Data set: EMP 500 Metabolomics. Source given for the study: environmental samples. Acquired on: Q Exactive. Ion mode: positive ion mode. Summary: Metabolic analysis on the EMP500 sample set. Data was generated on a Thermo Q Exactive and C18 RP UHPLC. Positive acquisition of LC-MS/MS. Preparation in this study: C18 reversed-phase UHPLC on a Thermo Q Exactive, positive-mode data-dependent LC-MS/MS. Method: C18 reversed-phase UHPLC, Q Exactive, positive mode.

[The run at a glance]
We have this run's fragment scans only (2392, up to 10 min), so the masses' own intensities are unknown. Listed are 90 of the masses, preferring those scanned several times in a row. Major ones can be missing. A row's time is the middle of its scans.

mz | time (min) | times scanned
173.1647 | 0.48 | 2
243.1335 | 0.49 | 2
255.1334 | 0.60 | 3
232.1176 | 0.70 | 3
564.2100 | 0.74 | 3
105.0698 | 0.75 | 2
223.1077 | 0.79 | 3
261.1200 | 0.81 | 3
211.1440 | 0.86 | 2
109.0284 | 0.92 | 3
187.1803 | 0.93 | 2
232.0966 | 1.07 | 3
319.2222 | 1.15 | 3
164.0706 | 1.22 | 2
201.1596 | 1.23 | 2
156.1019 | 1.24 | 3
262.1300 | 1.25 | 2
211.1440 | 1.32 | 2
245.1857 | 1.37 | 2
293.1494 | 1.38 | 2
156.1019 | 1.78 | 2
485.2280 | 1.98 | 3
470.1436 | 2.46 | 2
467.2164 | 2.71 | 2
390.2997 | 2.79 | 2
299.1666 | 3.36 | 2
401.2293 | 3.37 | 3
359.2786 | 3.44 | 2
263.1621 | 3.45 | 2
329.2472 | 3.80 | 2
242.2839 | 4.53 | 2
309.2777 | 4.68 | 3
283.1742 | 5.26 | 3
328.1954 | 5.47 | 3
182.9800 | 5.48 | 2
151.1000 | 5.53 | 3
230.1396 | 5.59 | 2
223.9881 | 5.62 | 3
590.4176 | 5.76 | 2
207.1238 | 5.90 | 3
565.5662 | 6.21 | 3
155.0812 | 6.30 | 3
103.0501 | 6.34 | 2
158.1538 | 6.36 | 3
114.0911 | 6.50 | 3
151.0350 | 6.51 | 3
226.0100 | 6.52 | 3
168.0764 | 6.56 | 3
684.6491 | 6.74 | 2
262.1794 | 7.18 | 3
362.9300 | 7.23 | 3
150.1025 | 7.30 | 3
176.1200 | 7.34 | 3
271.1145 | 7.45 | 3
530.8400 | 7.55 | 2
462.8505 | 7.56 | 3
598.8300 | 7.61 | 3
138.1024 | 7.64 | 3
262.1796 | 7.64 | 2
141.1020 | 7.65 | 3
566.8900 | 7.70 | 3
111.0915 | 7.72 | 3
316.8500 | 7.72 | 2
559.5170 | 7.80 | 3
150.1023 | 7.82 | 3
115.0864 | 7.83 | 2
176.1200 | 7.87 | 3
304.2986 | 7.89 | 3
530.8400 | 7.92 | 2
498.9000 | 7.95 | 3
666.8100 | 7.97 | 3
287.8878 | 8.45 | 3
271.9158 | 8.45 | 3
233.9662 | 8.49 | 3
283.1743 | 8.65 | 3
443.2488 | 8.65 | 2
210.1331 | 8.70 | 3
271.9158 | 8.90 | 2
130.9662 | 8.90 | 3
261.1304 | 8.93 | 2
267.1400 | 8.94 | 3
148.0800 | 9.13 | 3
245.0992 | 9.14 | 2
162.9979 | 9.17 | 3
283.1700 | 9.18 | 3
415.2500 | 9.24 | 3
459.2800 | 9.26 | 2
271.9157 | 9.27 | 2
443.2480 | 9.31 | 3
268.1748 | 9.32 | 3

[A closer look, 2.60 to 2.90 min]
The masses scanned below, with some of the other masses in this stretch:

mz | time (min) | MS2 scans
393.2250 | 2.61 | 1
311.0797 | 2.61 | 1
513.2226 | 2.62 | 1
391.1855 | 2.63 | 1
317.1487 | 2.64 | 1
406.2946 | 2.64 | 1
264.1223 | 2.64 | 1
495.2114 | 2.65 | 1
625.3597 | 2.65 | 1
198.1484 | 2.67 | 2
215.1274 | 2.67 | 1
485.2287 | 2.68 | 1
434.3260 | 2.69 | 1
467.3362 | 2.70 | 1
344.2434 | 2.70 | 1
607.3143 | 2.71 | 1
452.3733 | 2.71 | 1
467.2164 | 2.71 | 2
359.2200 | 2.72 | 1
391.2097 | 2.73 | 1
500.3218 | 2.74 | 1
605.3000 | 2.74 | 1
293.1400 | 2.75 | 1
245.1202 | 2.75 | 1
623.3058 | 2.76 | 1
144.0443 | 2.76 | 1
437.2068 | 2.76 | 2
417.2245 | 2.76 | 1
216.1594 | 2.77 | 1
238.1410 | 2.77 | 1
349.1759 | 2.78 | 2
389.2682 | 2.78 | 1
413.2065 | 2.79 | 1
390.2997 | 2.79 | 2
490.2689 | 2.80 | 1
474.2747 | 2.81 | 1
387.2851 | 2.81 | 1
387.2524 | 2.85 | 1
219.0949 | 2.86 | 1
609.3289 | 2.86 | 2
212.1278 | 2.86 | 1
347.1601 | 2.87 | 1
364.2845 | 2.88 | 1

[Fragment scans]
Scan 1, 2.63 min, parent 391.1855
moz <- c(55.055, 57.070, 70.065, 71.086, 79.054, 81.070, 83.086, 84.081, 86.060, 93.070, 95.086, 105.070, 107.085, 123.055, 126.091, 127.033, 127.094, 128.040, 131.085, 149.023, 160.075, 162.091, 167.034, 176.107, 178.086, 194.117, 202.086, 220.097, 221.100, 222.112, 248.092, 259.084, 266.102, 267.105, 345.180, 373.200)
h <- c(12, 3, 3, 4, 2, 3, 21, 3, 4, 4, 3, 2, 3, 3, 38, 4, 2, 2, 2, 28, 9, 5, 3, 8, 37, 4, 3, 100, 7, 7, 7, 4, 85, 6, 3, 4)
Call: Best ion formula, uncertain: C20H27N2O6+. Confidence 0.79.
Peak formulas, by exact mass: 55.055 C4H7+ | 83.086 C6H11+ | 86.060 C4H8NO+ | 126.091 C7H12NO+ | 149.023 C8H5O3+ | 160.075 C10H10NO+ | 162.091 C10H12NO+ | 176.107 C11H14NO+ | 178.086 C10H12NO2+ | 220.097 C12H14NO3+ | 222.112 C12H16NO3+ | 248.092 C13H14NO4+ | 266.102 C13H16NO5+

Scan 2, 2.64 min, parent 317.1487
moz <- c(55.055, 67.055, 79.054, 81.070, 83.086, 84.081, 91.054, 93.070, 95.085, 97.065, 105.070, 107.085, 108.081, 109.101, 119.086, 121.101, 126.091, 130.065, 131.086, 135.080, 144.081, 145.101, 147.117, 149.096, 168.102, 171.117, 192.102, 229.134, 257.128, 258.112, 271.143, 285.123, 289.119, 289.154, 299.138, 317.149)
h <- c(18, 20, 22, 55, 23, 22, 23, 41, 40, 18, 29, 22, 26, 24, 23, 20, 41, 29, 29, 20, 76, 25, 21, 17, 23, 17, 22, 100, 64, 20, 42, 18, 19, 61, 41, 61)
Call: Best ion formula, uncertain: C17H21N2O4+. Confidence 0.83.
Peak formulas, by exact mass: 55.055 C4H7+ | 67.055 C5H7+ | 79.054 C6H7+ | 81.070 C6H9+ | 83.086 C6H11+ | 84.081 C5H10N+ | 91.054 C7H7+ | 93.070 C7H9+ | 95.085 C7H11+ | 97.065 C6H9O+ | 105.070 C8H9+ | 107.085 C8H11+ | 108.081 C7H10N+ | 109.101 C8H13+ | 119.086 C9H11+ | 121.101 C9H13+ | 126.091 C7H12NO+ | 130.065 C9H8N+ | 131.086 C10H11+ | 135.080 C9H11O+ | 144.081 C10H10N+ | 145.101 C11H13+ | 147.117 C11H15+ | 149.096 C10H13O+ | 168.102 C9H14NO2+ | 171.117 C13H15+ | 192.102 C11H14NO2+ | 229.134 C14H17N2O+ (C3H4O3 lost) | 257.128 C15H17N2O2+ (C2H4O2 lost) | 258.112 C15H16NO3+ (C2H5NO lost) | 271.143 C16H19N2O2+ (CH2O2 lost) | 285.123 C16H17N2O3+ (CH4O lost) | 289.119 C15H17N2O4+ (C2H4 lost) | 289.154 C16H21N2O3+ (CO lost) | 299.138 C17H19N2O3+ (H2O lost) | 317.149 precursor

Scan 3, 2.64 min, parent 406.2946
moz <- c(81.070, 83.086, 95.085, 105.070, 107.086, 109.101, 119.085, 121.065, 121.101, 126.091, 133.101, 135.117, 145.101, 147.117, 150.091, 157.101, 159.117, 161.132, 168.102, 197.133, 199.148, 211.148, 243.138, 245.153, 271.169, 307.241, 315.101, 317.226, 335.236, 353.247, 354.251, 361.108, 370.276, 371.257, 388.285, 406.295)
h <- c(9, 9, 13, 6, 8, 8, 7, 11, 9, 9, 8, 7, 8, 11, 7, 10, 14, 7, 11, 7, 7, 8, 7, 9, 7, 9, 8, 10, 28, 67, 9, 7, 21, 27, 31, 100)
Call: Composition C24H40NO4+; not identified further. Confidence 1.00. Likely class: Steroids and steroid derivatives.
Peak formulas, by exact mass: 81.070 C6H9+ | 83.086 C6H11+ | 95.085 C7H11+ | 105.070 C8H9+ | 107.086 C8H11+ | 109.101 C8H13+ | 119.085 C9H11+ | 121.065 C8H9O+ | 121.101 C9H13+ | 133.101 C10H13+ | 135.117 C10H15+ | 145.101 C11H13+ | 147.117 C11H15+ | 150.091 C9H12NO+ | 157.101 C12H13+ | 159.117 C12H15+ | 161.132 C12H17+ | 168.102 C9H14NO2+ | 197.133 C15H17+ | 199.148 C15H19+ | 211.148 C16H19+ | 245.153 C16H21O2+ | 307.241 C23H31+ | 317.226 C24H29+ | 335.236 C24H31O+ | 353.247 C24H33O2+ (2 H2O + NH3 lost) | 371.257 C24H35O3+ (H2O + NH3 lost) | 388.285 C24H38NO3+ (H2O lost) | 406.295 precursor

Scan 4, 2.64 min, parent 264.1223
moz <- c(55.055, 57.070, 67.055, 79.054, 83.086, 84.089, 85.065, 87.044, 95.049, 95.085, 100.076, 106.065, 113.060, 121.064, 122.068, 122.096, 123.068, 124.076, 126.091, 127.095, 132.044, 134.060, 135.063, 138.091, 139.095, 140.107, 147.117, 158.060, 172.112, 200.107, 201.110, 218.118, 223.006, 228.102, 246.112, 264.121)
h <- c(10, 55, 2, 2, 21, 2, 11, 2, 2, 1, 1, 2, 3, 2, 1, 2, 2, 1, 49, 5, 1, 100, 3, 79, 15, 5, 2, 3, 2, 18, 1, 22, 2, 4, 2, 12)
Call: C14H18NO4+; most likely C14H17NO4 as [M+H]+. No structure assigned. Confidence 0.94.
Peak formulas, by exact mass: 55.055 C4H7+ | 57.070 C4H9+ | 83.086 C6H11+ | 85.065 C5H9O+ | 126.091 C7H12NO+ | 134.060 C8H8NO+ | 138.091 C8H12NO+ | 140.107 C8H14NO+ | 200.107 C13H14NO+ (CH2O2 + H2O lost) | 218.118 C13H16NO2+ (CH2O2 lost) | 264.121 precursor

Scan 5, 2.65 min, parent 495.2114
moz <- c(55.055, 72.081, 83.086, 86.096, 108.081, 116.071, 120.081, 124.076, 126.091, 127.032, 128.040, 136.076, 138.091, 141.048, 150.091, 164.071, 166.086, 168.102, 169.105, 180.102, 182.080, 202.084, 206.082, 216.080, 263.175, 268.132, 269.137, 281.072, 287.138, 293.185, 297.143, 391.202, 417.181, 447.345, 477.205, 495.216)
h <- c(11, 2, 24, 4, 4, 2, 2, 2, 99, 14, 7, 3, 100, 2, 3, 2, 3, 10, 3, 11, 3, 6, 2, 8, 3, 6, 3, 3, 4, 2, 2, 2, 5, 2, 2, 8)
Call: By mass alone: 138.091 C8H12NO+, 126.091 C7H12NO+, 83.086 C6H11+, 55.055 C4H7+. No formula scored well. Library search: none.

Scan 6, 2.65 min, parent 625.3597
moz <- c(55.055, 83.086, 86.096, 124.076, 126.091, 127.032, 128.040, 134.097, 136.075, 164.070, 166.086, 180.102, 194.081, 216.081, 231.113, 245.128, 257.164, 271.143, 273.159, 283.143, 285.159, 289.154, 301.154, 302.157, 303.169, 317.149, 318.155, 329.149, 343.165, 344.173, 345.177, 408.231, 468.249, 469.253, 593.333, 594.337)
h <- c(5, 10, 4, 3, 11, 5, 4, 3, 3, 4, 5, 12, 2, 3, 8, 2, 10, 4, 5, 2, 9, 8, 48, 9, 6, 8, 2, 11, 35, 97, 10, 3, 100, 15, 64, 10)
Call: C34H49N4O7+; most likely C34H48N4O7 as [M+H]+. No structure assigned. Confidence 0.96. Likely class: Tetrapyrroles and derivatives.
Peak formulas, by exact mass: 55.055 C4H7+ | 83.086 C6H11+ | 126.091 C7H12NO+ | 164.070 C9H10NO2+ | 166.086 C9H12NO2+ | 180.102 C10H14NO2+ | 231.113 C13H15N2O2+ | 257.164 C16H21N2O+ | 273.159 C16H21N2O2+ | 285.159 C17H21N2O2+ | 289.154 C16H21N2O3+ | 301.154 C17H21N2O3+ | 317.149 C17H21N2O4+ | 329.149 C18H21N2O4+ | 343.165 C19H23N2O4+ | 344.173 C19H24N2O4+• | 468.249 C26H34N3O5+ | 593.333 C33H45N4O6+ (CH4O lost)

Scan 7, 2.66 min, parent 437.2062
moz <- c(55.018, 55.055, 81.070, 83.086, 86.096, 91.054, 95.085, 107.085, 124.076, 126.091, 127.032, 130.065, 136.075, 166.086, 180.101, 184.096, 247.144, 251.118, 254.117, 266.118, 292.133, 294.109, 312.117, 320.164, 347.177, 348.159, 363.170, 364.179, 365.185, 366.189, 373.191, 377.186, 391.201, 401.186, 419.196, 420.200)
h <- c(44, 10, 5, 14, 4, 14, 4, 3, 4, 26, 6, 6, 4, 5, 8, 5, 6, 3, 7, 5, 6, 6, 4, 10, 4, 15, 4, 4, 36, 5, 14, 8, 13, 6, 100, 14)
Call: Composition C25H29N2O5+; not identified further. Confidence 0.99.
Peak formulas, by exact mass: 55.018 C3H3O+ | 55.055 C4H7+ | 81.070 C6H9+ | 83.086 C6H11+ | 86.096 C5H12N+ | 91.054 C7H7+ | 124.076 C7H10NO+ | 126.091 C7H12NO+ | 130.065 C9H8N+ | 136.075 C8H10NO+ | 166.086 C9H12NO2+ | 180.101 C10H14NO2+ | 184.096 C9H14NO3+ | 247.144 C14H19N2O2+ | 254.117 C16H16NO2+ | 266.118 C17H16NO2+ | 292.133 C19H18NO2+ | 320.164 C21H22NO2+ | 348.159 C22H22NO3+ (C3H7NO2 lost) | 365.185 C22H25N2O3+ (C3H4O2 lost) | 373.191 C24H25N2O2+ (CH2O2 + H2O lost) | 377.186 C23H25N2O3+ (C2H4O2 lost) | 391.201 C24H27N2O3+ (CH2O2 lost) | 401.186 C25H25N2O3+ (2 H2O lost) | 419.196 C25H27N2O4+ (H2O lost)

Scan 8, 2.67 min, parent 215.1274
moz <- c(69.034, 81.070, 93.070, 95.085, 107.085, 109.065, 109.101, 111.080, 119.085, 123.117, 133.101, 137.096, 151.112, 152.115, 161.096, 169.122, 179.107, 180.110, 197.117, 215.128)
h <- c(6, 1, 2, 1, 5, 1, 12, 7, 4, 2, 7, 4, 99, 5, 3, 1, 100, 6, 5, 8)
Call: C11H19O4+; most likely C11H18O4 as [M+H]+. No structure assigned. Confidence 0.97.
Peak formulas, by exact mass: 69.034 C4H5O+ | 107.085 C8H11+ | 109.101 C8H13+ | 111.080 C7H11O+ | 119.085 C9H11+ | 133.101 C10H13+ | 151.112 C10H15O+ (CH2O2 + H2O lost) | 179.107 C11H15O2+ (2 H2O lost) | 197.117 C11H17O3+ (H2O lost) | 215.128 precursor

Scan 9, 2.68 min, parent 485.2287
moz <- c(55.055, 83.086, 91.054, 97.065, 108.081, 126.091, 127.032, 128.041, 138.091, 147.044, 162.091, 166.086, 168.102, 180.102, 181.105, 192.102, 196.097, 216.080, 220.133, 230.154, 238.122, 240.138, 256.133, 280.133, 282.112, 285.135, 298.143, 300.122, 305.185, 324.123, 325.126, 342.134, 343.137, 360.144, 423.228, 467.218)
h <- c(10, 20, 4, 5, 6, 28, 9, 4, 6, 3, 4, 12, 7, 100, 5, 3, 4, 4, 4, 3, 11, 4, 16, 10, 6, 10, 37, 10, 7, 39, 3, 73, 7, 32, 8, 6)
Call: By mass alone: 138.091 C8H12NO+, 126.091 C7H12NO+, 108.081 C7H10N+, 97.065 C6H9O+, 83.086 C6H11+, 55.055 C4H7+. Candidate ion formulas, none certain: C26H33N2O7+, score 0.43. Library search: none.

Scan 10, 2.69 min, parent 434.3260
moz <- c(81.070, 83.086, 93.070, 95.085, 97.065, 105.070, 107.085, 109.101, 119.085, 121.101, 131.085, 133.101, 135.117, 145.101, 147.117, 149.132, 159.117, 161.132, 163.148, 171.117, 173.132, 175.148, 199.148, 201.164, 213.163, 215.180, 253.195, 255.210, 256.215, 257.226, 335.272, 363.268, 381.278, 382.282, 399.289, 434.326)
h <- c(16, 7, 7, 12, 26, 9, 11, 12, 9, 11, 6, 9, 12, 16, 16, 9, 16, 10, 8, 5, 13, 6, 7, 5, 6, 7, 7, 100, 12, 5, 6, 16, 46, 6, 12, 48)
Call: Composition C26H44NO4+; not identified further. Confidence 0.99. Likely class: Steroids and steroid derivatives.
Peak formulas, by exact mass: 81.070 C6H9+ | 83.086 C6H11+ | 93.070 C7H9+ | 95.085 C7H11+ | 97.065 C6H9O+ | 105.070 C8H9+ | 107.085 C8H11+ | 109.101 C8H13+ | 119.085 C9H11+ | 121.101 C9H13+ | 131.085 C10H11+ | 133.101 C10H13+ | 135.117 C10H15+ | 145.101 C11H13+ | 147.117 C11H15+ | 149.132 C11H17+ | 159.117 C12H15+ | 161.132 C12H17+ | 163.148 C12H19+ | 171.117 C13H15+ | 173.132 C13H17+ | 175.148 C13H19+ | 199.148 C15H19+ | 201.164 C15H21+ | 213.163 C16H21+ | 215.180 C16H23+ | 255.210 C19H27+ | 257.226 C19H29+ | 335.272 C25H35+ | 363.268 C26H35O+ | 381.278 C26H37O2+ (2 H2O + NH3 lost) | 399.289 C26H39O3+ (H2O + NH3 lost) | 434.326 precursor

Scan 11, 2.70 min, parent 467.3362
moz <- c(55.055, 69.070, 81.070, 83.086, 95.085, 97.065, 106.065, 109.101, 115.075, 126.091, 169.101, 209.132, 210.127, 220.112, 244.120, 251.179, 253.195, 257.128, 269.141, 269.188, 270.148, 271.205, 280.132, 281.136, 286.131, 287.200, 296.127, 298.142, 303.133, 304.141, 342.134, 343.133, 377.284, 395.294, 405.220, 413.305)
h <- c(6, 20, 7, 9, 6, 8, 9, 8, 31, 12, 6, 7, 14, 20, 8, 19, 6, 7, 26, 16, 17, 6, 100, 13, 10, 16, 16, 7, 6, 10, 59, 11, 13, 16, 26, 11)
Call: Best ion formula, uncertain: C27H47O6+. The call may need more than this one scan.

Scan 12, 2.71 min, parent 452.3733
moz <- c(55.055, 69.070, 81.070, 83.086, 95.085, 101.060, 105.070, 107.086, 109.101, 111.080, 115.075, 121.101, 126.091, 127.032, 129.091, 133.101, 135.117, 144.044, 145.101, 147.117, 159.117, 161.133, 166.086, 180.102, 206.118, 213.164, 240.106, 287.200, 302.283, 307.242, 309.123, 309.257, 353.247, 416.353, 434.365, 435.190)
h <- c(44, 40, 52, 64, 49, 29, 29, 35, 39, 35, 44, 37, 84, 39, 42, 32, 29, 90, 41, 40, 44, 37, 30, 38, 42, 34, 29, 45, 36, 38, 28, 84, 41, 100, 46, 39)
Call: Best ion formula, uncertain: C27H50NO4+. Confidence 0.81.
Peak formulas, by exact mass: 55.055 C4H7+ | 69.070 C5H9+ | 81.070 C6H9+ | 83.086 C6H11+ | 95.085 C7H11+ | 101.060 C5H9O2+ | 105.070 C8H9+ | 107.086 C8H11+ | 109.101 C8H13+ | 111.080 C7H11O+ | 115.075 C6H11O2+ | 121.101 C9H13+ | 126.091 C7H12NO+ | 129.091 C7H13O2+ | 133.101 C10H13+ | 135.117 C10H15+ | 144.044 C9H6NO+ | 145.101 C11H13+ | 147.117 C11H15+ | 159.117 C12H15+ | 161.133 C12H17+ | 166.086 C9H12NO2+ | 180.102 C10H14NO2+ | 206.118 C12H16NO2+ | 213.164 C16H21+ | 302.283 C21H36N+ | 416.353 C27H46NO2+ (2 H2O lost) | 434.365 C27H48NO3+ (H2O lost)

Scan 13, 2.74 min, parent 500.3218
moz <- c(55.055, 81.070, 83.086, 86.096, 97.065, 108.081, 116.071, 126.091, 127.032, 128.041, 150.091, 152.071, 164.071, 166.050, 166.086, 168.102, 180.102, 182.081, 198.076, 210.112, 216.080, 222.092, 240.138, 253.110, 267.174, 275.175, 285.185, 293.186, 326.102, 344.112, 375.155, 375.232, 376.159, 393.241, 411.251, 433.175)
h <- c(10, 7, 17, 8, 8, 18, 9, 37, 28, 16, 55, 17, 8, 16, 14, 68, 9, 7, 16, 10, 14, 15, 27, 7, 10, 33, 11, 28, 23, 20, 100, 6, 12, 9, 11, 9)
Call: By mass alone: 152.071 C8H10NO2+, 150.091 C9H12NO+, 126.091 C7H12NO+, 116.071 C5H10NO2+, 108.081 C7H10N+, 97.065 C6H9O+, 86.096 C5H12N+, 83.086 C6H11+, 81.070 C6H9+, 55.055 C4H7+. No formula scored well. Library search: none.

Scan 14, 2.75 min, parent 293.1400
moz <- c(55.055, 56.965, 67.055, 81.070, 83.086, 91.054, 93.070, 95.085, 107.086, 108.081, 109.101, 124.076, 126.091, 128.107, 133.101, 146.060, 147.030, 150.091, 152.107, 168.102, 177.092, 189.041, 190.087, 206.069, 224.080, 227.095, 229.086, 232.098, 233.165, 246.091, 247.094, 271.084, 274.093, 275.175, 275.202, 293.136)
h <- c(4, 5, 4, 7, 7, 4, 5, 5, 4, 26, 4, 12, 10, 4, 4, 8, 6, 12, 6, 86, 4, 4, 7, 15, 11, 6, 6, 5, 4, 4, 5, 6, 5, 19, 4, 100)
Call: By mass alone: 152.107 C9H14NO+, 150.091 C9H12NO+, 126.091 C7H12NO+, 124.076 C7H10NO+, 108.081 C7H10N+, 95.085 C7H11+, 93.070 C7H9+, 83.086 C6H11+, 81.070 C6H9+, 67.055 C5H7+. No formula scored well. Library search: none.

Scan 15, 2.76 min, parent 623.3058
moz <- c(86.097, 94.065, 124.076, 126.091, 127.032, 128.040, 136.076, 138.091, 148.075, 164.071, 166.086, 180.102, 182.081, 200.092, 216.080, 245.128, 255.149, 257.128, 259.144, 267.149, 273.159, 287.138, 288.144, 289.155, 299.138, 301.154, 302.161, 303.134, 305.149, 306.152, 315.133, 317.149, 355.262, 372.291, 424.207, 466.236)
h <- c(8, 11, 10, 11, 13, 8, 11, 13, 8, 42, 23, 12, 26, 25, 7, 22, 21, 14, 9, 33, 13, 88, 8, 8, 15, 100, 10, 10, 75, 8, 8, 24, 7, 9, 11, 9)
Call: Best ion formula, uncertain: C33H43N4O8+. Confidence 0.59. Likely class: Tetrapyrroles and derivatives.
Peak formulas, by exact mass: 86.097 C5H12N+ | 94.065 C6H8N+ | 124.076 C7H10NO+ | 126.091 C7H12NO+ | 136.076 C8H10NO+ | 138.091 C8H12NO+ | 148.075 C9H10NO+ | 164.071 C9H10NO2+ | 166.086 C9H12NO2+ | 180.102 C10H14NO2+ | 182.081 C9H12NO3+ | 200.092 C9H14NO4+ | 216.080 C16H10N+ | 245.128 C14H17N2O2+ | 255.149 C16H19N2O+ | 257.128 C15H17N2O2+ | 259.144 C15H19N2O2+ | 267.149 C17H19N2O+ | 273.159 C16H21N2O2+ | 287.138 C16H19N2O3+ | 289.155 C16H21N2O3+ | 299.138 C17H19N2O3+ | 301.154 C17H21N2O3+ | 302.161 C14H24NO6+ | 303.134 C16H19N2O4+ | 305.149 C16H21N2O4+ | 315.133 C17H19N2O4+ | 317.149 C17H21N2O4+ | 355.262 C24H35O2+ | 372.291 C24H38NO2+ | 424.207 C20H30N3O7+ | 466.236 C31H32NO3+

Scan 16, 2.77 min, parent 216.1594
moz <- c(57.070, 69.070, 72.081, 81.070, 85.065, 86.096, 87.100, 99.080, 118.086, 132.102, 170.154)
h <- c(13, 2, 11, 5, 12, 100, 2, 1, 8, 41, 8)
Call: Level 3: related to the [M+H]+ ion of Leu-C7:0, CCCCCCC(=O)NC(CC(C)C)C(=O)O, with -C2H4 (-28.0313 Da). That gives C11H21NO3 ([M+H]+).
Peak formulas, by exact mass: 57.070 C4H9+ | 69.070 C5H9+ | 85.065 C5H9O+ | 86.096 C5H12N+ | 132.102 C6H14NO2+ (C5H8O lost) | 170.154 C10H20NO+ (CH2O2 lost)

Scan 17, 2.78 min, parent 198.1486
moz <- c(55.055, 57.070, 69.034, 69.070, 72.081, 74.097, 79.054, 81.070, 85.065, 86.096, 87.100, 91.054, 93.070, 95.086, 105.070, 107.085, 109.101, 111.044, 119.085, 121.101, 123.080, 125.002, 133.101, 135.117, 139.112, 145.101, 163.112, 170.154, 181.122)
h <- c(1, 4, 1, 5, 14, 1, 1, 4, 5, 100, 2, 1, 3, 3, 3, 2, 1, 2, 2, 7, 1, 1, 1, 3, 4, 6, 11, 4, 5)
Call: Composition C11H20NO2+; not identified further. Another ion of the same compound would help confirm this. Confidence 0.98.
Peak formulas, by exact mass: 57.070 C4H9+ | 69.070 C5H9+ | 72.081 C4H10N+ | 85.065 C5H9O+ | 86.096 C5H12N+ | 121.101 C9H13+ (C2H7NO2 lost) | 145.101 C11H13+ (2 H2O + NH3 lost) | 163.112 C11H15O+ (H2O + NH3 lost) | 181.122 C11H17O2+ (NH3 lost)

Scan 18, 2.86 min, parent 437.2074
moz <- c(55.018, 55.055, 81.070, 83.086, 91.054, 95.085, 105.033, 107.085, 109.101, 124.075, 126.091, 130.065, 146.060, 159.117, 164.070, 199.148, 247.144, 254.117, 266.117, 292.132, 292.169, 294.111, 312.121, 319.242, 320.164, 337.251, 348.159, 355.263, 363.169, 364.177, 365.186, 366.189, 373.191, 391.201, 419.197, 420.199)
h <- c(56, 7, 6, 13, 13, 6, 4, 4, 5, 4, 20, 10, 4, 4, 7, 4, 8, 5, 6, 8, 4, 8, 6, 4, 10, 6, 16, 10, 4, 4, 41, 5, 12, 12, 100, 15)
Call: Composition C25H29N2O5+; not identified further. Confidence 0.99.
Peak formulas, by exact mass: 55.018 C3H3O+ | 55.055 C4H7+ | 81.070 C6H9+ | 83.086 C6H11+ | 91.054 C7H7+ | 95.085 C7H11+ | 105.033 C7H5O+ | 107.085 C8H11+ | 109.101 C8H13+ | 126.091 C7H12NO+ | 130.065 C9H8N+ | 159.117 C12H15+ | 164.070 C9H10NO2+ | 247.144 C14H19N2O2+ | 254.117 C16H16NO2+ | 266.117 C17H16NO2+ | 292.132 C19H18NO2+ | 292.169 C20H22NO+ | 294.111 C18H16NO3+ | 320.164 C21H22NO2+ | 348.159 C22H22NO3+ (C3H7NO2 lost) | 363.169 C22H23N2O3+ (C3H6O2 lost) | 365.186 C22H25N2O3+ (C3H4O2 lost) | 373.191 C24H25N2O2+ (CH2O2 + H2O lost) | 391.201 C24H27N2O3+ (CH2O2 lost) | 419.197 C25H27N2O4+ (H2O lost)

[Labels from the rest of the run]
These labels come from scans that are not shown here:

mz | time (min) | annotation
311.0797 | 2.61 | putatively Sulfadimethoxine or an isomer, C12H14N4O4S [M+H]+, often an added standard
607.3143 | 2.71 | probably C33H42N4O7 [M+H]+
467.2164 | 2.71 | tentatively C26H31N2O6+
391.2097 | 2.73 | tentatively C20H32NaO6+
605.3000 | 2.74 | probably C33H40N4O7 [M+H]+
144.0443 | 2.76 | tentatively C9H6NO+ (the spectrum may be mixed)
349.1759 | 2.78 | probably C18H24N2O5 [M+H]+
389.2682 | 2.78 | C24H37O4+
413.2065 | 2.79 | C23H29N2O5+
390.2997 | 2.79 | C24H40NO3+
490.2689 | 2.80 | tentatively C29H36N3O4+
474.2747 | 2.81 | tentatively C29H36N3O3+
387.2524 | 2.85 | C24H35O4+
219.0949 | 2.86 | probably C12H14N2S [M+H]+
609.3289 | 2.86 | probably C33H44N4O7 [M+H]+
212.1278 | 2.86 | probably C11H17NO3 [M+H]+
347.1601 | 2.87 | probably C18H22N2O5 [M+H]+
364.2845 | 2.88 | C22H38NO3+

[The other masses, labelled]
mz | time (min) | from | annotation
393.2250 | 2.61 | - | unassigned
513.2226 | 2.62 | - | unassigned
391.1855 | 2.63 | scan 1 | tentatively C20H27N2O6+
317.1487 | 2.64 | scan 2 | tentatively C17H21N2O4+
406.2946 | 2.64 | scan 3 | C24H40NO4+
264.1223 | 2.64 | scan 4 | probably C14H17NO4 [M+H]+
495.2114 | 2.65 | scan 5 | unassigned
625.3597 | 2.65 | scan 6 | probably C34H48N4O7 [M+H]+
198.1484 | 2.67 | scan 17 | probably C11H20NO2+
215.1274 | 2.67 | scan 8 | probably C11H18O4 [M+H]+
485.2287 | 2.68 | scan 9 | unassigned
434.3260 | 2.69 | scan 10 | C26H44NO4+
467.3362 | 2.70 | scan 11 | tentatively C27H47O6+
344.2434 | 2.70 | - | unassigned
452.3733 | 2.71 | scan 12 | tentatively C27H50NO4+
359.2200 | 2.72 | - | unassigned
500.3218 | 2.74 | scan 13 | unassigned
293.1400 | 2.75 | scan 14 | unassigned
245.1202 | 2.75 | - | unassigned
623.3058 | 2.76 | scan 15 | tentatively C33H43N4O8+
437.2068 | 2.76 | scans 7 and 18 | C25H29N2O5+
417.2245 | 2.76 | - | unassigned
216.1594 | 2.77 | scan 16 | probably C11H21NO3 [M+H]+
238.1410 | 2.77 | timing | probably [M+Na]+ of the molecule that gives 216.1594 (C11H21NO3)
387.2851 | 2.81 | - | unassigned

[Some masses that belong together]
- At 2.77 min, 2 masses probably come from one molecule, C11H21NO3: 216.1594 [M+H]+ and 238.1410 [M+Na]+.